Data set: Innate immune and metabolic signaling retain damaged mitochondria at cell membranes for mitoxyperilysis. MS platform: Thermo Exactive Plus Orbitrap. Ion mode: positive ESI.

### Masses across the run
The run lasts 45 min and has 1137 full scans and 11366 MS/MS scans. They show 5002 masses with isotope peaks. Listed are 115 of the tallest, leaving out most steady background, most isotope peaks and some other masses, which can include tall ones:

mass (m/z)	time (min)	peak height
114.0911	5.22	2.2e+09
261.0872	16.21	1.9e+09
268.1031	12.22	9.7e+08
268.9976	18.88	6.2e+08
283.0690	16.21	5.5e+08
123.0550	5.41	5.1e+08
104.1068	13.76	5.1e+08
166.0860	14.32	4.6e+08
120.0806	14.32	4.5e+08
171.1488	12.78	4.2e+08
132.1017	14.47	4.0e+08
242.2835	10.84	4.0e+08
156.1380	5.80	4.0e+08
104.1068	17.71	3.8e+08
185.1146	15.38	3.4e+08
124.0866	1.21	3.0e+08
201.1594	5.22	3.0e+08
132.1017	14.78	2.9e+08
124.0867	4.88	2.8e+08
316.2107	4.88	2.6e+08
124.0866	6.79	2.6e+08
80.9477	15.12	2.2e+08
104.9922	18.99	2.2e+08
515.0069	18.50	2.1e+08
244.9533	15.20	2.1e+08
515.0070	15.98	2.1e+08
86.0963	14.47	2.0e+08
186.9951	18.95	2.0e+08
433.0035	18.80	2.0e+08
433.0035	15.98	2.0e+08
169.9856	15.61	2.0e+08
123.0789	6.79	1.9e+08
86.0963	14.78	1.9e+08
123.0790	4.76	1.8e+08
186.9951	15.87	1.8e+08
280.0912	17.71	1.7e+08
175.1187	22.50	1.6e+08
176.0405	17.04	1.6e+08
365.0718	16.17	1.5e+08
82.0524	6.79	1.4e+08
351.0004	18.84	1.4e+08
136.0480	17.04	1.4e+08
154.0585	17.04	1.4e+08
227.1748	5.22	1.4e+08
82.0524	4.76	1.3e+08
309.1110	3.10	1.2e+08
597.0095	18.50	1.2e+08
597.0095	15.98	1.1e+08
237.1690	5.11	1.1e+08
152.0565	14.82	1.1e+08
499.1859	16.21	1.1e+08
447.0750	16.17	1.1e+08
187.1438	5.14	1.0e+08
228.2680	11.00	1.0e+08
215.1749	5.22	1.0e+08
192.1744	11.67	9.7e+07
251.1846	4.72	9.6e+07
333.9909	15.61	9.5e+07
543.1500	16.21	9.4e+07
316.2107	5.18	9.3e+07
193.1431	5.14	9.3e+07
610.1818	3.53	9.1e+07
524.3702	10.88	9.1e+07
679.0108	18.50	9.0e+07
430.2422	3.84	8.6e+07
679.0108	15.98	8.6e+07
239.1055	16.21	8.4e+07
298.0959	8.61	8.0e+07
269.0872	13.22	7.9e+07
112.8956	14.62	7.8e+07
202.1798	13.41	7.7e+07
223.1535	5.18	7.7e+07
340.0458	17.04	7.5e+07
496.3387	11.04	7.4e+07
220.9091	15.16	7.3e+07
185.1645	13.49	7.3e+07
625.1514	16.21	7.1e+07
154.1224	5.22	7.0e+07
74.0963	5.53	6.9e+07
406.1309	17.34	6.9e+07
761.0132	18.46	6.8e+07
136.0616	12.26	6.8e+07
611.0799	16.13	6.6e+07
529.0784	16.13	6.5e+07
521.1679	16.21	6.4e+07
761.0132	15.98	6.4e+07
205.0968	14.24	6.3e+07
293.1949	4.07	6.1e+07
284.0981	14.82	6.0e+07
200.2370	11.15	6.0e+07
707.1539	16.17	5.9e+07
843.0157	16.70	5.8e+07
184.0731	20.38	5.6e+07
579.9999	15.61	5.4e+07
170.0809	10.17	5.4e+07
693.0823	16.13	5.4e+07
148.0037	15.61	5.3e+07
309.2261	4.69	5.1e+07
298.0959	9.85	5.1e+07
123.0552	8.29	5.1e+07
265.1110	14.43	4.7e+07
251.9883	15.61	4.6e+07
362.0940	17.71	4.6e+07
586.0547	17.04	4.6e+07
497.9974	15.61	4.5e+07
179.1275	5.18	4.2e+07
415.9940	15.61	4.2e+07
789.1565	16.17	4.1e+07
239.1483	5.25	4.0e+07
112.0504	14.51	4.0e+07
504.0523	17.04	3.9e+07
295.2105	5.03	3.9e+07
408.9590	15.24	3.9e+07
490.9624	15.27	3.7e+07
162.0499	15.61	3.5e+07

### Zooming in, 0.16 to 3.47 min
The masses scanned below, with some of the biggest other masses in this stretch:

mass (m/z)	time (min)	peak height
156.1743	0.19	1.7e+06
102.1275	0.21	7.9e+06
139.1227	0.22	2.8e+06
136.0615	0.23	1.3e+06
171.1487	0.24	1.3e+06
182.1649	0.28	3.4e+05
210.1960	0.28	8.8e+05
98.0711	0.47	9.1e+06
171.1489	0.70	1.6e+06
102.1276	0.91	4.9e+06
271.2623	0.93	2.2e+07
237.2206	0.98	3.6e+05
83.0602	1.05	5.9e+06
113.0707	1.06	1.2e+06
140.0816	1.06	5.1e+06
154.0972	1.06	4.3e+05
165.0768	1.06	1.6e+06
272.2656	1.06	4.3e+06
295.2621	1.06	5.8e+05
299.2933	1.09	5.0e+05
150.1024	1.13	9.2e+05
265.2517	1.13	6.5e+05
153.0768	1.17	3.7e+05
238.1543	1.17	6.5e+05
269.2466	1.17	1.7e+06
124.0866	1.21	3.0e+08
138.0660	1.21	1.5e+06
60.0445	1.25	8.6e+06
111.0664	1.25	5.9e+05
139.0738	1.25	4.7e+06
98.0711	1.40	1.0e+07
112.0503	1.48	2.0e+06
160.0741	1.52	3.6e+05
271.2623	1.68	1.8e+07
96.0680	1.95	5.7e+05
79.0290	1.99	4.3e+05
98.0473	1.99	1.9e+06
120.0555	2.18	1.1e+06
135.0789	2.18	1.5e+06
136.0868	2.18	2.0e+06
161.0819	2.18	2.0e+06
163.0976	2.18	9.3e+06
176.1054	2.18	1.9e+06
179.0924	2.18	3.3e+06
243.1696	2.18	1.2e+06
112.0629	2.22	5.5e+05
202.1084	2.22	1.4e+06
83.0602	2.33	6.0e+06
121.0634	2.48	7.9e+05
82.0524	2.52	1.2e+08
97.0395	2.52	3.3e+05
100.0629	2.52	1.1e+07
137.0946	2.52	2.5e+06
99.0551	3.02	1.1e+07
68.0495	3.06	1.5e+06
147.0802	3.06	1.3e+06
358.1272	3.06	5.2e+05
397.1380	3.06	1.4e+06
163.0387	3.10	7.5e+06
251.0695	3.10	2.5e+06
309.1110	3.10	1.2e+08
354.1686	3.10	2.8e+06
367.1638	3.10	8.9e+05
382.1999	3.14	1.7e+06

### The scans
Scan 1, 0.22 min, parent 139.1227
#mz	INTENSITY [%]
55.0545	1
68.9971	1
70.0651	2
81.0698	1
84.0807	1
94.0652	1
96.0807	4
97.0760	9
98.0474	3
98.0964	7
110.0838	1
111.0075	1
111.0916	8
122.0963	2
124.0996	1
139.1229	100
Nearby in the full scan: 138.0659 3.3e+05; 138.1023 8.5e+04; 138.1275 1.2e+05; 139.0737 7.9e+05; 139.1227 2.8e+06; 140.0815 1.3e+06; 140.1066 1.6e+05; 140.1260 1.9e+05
Fragment formulas: 111.0916 C6H11N2+, 98.0964 C6H12N+, 97.0760 C5H9N2+, 96.0807 C6H10N+. The ion is C8H15N2+.

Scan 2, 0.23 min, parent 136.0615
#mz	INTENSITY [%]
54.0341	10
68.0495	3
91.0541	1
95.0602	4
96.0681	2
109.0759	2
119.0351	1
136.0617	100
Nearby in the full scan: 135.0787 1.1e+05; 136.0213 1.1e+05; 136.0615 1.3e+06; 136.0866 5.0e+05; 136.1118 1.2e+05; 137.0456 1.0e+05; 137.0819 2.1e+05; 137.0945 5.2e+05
Fragment formulas: 119.0351 C5H3N4+, 54.0341 C3H4N+. The ion is C5H6N5+.

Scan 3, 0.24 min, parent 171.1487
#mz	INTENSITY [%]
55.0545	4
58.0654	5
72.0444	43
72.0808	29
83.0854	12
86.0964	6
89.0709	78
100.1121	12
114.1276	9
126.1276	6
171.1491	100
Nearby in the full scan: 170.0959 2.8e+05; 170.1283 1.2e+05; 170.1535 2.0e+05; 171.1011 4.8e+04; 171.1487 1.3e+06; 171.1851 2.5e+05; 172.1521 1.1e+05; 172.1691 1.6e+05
Assigned product ions: 114.1276 C7H16N+, 100.1121 C6H14N+, 89.0709 C3H9N2O+, 83.0854 C6H11+, 72.0808 C4H10N+, 72.0444 C3H6NO+. Ion C9H19N2O+, likely [M+H]+ of C9H18N2O; structure open.

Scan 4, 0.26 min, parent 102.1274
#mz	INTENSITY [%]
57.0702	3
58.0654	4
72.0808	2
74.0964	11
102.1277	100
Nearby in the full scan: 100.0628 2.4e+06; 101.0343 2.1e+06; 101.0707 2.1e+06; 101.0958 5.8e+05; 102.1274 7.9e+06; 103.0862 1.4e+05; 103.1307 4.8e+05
Assigned ions: 74.0964 C4H12N+, 58.0654 C3H8N+, 57.0702 C4H9+. Ion C6H16N+, likely [M+H]+ of C6H15N; structure open. Likely class: Organonitrogen compounds.
Possible structures for C6H15N [M+H]+ (probability): 45% Triethylamine, CCN(CC)CC | 55% something else

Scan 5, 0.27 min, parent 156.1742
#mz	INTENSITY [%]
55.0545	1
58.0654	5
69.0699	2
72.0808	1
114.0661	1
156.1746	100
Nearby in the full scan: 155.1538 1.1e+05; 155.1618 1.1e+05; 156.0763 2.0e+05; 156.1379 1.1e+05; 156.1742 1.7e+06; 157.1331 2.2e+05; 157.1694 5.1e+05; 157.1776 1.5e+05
Assigned product ions: 69.0699 C5H9+, 58.0654 C3H8N+. The ion is C10H22N+.

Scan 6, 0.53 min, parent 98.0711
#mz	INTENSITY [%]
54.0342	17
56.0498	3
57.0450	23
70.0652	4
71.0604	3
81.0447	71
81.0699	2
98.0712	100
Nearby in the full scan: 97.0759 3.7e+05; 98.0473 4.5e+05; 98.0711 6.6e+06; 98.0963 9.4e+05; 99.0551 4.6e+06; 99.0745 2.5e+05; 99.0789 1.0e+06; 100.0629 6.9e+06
Fragments: 81.0447 C4H5N2+, 57.0450 C2H5N2+, 56.0498 C3H6N+, 54.0342 C3H4N+. The ion is C4H8N3+.

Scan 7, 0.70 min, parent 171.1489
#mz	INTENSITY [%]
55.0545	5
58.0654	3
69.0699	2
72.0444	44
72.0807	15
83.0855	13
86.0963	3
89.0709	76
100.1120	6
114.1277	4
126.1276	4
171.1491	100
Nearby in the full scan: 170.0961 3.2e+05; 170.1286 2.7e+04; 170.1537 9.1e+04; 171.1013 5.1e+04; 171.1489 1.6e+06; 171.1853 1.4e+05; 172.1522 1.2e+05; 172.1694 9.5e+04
Assigned ions: 100.1120 C6H14N+, 89.0709 C3H9N2O+, 83.0855 C6H11+, 72.0807 C4H10N+, 72.0444 C3H6NO+, 55.0545 C4H7+. Ion C9H19N2O+, likely [M+H]+ of C9H18N2O; structure open.
Possible structures for C9H18N2O [M+H]+ (probability): 27% 3-Cyclohexyl-1,1-dimethylurea, CN(C)C(=O)NC1CCCCC1 | 73% something else

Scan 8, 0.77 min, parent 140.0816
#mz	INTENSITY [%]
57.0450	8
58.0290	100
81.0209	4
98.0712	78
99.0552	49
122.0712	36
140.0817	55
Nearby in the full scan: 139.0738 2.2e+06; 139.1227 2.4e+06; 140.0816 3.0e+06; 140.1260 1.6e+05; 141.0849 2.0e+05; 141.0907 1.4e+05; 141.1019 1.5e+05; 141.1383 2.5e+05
Fragments: 122.0712 C6H8N3+, 99.0552 C4H7N2O+, 98.0712 C4H8N3+, 58.0290 C2H4NO+, 57.0450 C2H5N2+. The ion is C6H10N3O+.

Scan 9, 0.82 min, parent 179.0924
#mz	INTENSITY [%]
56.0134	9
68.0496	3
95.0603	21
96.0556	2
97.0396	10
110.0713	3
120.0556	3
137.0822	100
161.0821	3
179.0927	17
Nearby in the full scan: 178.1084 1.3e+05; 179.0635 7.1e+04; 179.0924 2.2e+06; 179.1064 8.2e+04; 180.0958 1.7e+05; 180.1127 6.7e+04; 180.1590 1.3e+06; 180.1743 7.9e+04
Assigned product ions: 137.0822 C6H9N4+, 97.0396 C4H5N2O+, 95.0603 C5H7N2+. The ion is C8H11N4O+.

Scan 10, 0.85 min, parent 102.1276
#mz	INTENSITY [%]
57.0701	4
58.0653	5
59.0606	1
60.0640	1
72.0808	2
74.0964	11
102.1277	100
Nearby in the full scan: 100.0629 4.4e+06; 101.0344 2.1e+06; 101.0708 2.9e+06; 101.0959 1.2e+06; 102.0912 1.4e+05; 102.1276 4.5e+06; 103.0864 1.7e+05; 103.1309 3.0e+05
Assigned ions: 74.0964 C4H12N+, 72.0808 C4H10N+, 58.0653 C3H8N+, 57.0701 C4H9+. Ion C6H16N+, likely [M+H]+ of C6H15N; structure open. Likely class: Organonitrogen compounds.
Possible structures for C6H15N [M+H]+ (probability): 45% Triethylamine, CCN(CC)CC | 55% something else

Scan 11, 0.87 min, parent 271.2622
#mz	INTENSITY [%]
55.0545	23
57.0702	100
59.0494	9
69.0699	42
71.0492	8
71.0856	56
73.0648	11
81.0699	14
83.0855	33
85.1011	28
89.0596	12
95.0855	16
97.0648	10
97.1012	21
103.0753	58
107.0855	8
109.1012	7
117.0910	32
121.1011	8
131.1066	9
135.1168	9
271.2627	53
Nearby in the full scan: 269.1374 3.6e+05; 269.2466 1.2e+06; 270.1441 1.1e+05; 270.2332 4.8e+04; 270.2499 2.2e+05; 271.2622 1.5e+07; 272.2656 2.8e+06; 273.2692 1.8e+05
Fragment formulas: 103.0753 C5H11O2+, 57.0702 C4H9+. Ion C17H35O2+, likely [M+H]+ of C17H34O2; structure open. Likely class: Fatty Acyls.
Possible structures for C17H34O2 [M+H]+ (probability): 19% Methyl hexadecanoate, CCCCCCCCCCCCCCCC(=O)OC | 81% something else

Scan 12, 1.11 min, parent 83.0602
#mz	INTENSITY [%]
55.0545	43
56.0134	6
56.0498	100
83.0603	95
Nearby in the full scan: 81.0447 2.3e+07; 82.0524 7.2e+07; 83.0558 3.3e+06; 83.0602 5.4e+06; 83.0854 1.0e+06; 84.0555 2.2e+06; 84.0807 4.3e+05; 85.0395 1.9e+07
Ion C4H7N2+, likely [M+H]+ of C4H6N2; structure open.
Possible structures for C4H6N2 [M+H]+ (probability): 19% Fomepizole, Cc1cn[nH]c1 | 5% 4-methylimidazole, Cc1cnc[nH]1 | 4% N-methylpyrazole, Cn1cccn1 | 3% 5-methyl-1H-pyrazole, Cc1ccn[nH]1 | 3% 1-Methylimidazole, Cn1ccnc1 | 66% something else

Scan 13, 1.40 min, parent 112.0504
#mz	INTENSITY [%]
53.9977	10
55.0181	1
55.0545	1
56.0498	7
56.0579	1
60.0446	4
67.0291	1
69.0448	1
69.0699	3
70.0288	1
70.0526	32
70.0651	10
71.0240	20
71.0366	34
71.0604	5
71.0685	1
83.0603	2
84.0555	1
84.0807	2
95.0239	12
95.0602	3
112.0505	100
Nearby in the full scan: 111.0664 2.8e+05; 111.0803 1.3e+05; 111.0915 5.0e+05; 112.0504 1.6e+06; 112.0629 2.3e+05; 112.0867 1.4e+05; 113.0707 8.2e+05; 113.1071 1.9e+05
Assigned product ions: 95.0239 C4H3N2O+, 71.0240 C2H3N2O+, 53.9977 C2NO+. Best ion formula, uncertain: C4H6N3O+.

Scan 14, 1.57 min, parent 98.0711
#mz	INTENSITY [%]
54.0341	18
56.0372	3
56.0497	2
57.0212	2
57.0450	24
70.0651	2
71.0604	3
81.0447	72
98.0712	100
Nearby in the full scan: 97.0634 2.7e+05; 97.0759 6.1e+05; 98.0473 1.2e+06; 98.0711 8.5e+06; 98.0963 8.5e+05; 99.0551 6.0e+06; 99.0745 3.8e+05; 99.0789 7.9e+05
Assigned product ions: 81.0447 C4H5N2+, 57.0450 C2H5N2+, 54.0341 C3H4N+. The ion is C4H8N3+.

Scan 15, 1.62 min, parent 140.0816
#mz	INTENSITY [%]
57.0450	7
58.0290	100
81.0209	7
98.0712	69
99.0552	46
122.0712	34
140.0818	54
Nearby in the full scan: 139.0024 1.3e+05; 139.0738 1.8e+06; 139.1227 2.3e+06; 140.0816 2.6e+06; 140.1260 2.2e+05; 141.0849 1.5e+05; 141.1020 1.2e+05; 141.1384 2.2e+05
Peaks explained: 98.0712 C4H8N3+, 58.0290 C2H4NO+. The ion is C6H10N3O+.

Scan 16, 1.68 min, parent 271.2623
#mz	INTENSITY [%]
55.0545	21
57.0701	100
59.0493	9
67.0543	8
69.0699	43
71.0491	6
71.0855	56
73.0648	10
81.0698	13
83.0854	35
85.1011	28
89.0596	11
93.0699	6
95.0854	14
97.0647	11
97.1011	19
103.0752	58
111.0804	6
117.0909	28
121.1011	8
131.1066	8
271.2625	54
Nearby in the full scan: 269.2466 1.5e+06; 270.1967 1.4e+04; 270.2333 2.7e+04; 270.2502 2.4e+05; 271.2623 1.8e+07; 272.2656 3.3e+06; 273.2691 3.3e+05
Peaks explained: 103.0752 C5H11O2+, 57.0701 C4H9+. Ion C17H35O2+, likely [M+H]+ of C17H34O2; structure open. Likely class: Fatty Acyls.
Possible structures for C17H34O2 [M+H]+ (probability): 19% Methyl hexadecanoate, CCCCCCCCCCCCCCCC(=O)OC | 81% something else

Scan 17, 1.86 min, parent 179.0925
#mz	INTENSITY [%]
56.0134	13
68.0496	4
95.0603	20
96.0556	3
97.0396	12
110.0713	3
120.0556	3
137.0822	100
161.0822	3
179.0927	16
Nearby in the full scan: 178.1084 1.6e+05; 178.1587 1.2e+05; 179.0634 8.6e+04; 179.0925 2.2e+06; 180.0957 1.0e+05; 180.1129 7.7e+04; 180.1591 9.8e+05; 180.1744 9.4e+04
Assigned ions: 137.0822 C6H9N4+, 97.0396 C4H5N2O+, 95.0603 C5H7N2+, 56.0134 C2H2NO+. The ion is C8H11N4O+.

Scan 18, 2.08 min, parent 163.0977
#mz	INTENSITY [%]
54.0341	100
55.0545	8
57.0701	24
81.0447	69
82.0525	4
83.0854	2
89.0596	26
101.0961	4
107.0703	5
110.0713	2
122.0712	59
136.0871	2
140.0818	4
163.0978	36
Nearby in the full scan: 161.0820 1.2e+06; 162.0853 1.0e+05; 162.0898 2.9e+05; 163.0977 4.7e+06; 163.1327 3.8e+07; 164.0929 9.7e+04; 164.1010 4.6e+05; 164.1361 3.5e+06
Fragments: 122.0712 C6H8N3+, 81.0447 C4H5N2+, 57.0701 C4H9+, 55.0545 C4H7+, 54.0341 C3H4N+. The ion is C8H11N4+.

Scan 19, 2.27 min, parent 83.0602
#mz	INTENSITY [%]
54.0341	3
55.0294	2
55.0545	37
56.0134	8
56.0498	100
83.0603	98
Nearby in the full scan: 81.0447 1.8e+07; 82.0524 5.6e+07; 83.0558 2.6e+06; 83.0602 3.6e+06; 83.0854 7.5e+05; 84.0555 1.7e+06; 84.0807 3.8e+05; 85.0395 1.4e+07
Ion C4H7N2+, likely [M+H]+ of C4H6N2; structure open.
Possible structures for C4H6N2 [M+H]+ (probability): 22% Fomepizole, Cc1cn[nH]c1 | 4% 4-methylimidazole, Cc1cnc[nH]1 | 74% something else

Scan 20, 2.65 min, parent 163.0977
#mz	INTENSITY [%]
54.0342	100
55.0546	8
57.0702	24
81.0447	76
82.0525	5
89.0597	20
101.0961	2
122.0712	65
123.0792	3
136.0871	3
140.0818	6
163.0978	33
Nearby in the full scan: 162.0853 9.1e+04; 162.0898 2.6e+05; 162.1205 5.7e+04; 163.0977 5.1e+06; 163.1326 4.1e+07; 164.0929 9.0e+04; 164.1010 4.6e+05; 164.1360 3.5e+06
Assigned product ions: 122.0712 C6H8N3+, 81.0447 C4H5N2+, 54.0342 C3H4N+. The ion is C8H11N4+.

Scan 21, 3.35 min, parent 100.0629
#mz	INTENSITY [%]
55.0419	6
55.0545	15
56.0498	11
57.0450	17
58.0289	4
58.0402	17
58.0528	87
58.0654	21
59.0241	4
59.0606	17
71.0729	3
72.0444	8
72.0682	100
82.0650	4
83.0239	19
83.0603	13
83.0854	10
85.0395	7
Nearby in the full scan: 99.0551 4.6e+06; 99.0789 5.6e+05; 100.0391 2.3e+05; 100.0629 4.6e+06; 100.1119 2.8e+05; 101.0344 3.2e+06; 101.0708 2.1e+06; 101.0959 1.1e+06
Neutral losses: CO to 72.0682, C2H2O to 58.0528. Low-mass fragments fit 83.0603 C4H7N2+, 59.0606 C2H7N2+, 58.0654 C3H8N+, 57.0450 C2H5N2+, 55.0545 C4H7+. No formula scored well. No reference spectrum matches.

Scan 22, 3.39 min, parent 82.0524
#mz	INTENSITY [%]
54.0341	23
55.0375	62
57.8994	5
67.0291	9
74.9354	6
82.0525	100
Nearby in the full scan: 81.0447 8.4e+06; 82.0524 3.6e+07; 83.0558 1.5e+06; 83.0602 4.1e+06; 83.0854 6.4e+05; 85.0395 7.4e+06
Low-mass fragments fit 67.0291 C3H3N2+, 54.0341 C3H4N+. No formula scored well. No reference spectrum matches.

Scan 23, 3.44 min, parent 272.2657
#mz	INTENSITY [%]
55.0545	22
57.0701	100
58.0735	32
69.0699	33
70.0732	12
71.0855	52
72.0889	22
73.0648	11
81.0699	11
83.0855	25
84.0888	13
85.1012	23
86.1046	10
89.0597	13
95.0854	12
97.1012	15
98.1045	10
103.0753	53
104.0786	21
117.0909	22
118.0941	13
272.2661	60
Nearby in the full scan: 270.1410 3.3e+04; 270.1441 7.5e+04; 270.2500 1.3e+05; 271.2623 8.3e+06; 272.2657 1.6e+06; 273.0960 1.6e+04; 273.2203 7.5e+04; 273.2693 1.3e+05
Ion C17H35O2+, likely [M+H]+ of C17H34O2; structure open. Likely class: Fatty Acyls. The selected precursor is its M+1 isotope peak.

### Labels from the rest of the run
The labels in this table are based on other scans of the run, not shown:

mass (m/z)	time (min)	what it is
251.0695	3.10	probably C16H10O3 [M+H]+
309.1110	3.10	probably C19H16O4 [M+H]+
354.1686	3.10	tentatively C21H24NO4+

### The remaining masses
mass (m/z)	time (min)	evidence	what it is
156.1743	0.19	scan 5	C10H22N+
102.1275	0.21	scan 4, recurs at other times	probably C6H15N [M+H]+ (perhaps background, or a peak's tail)
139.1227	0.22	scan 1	C8H15N2+
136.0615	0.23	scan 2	C5H6N5+
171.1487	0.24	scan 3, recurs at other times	probably C9H18N2O [M+H]+ (perhaps background, or a peak's tail)
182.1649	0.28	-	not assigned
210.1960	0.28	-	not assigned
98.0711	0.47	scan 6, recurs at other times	C4H8N3+ (perhaps background, or a peak's tail)
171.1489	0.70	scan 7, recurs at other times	probably C9H18N2O [M+H]+ (perhaps background, or a peak's tail)
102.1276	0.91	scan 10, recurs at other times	probably C6H15N [M+H]+ (perhaps background, or a peak's tail)
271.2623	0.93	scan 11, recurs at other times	probably C17H34O2 [M+H]+ (perhaps background, or a peak's tail)
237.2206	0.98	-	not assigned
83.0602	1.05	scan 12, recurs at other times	probably C4H6N2 [M+H]+ (perhaps background, or a peak's tail)
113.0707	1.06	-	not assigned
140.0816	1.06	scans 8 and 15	C6H10N3O+
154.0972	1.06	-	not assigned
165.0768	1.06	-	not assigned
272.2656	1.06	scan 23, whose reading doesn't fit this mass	not assigned
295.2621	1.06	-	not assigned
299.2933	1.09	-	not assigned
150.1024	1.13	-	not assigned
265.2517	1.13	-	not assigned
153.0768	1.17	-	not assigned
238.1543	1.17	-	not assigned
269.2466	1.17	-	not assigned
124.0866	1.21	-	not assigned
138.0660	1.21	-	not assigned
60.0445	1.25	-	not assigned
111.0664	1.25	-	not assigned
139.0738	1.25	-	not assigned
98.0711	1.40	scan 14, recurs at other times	C4H8N3+ (perhaps background, or a peak's tail)
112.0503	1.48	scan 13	tentatively C4H6N3O+
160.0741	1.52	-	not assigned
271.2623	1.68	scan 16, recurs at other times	probably C17H34O2 [M+H]+ (perhaps background, or a peak's tail)
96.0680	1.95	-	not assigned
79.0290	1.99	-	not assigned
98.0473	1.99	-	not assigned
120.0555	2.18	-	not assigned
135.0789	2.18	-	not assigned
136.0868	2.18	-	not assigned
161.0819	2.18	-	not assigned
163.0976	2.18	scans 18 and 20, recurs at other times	C8H11N4+ (perhaps background, or a peak's tail)
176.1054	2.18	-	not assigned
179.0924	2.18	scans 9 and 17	C8H11N4O+
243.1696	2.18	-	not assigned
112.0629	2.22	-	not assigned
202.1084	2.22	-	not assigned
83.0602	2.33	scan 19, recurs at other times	probably C4H6N2 [M+H]+ (perhaps background, or a peak's tail)
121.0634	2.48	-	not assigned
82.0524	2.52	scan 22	not assigned
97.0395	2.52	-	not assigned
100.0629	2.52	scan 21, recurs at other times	not assigned (perhaps background, or a peak's tail)
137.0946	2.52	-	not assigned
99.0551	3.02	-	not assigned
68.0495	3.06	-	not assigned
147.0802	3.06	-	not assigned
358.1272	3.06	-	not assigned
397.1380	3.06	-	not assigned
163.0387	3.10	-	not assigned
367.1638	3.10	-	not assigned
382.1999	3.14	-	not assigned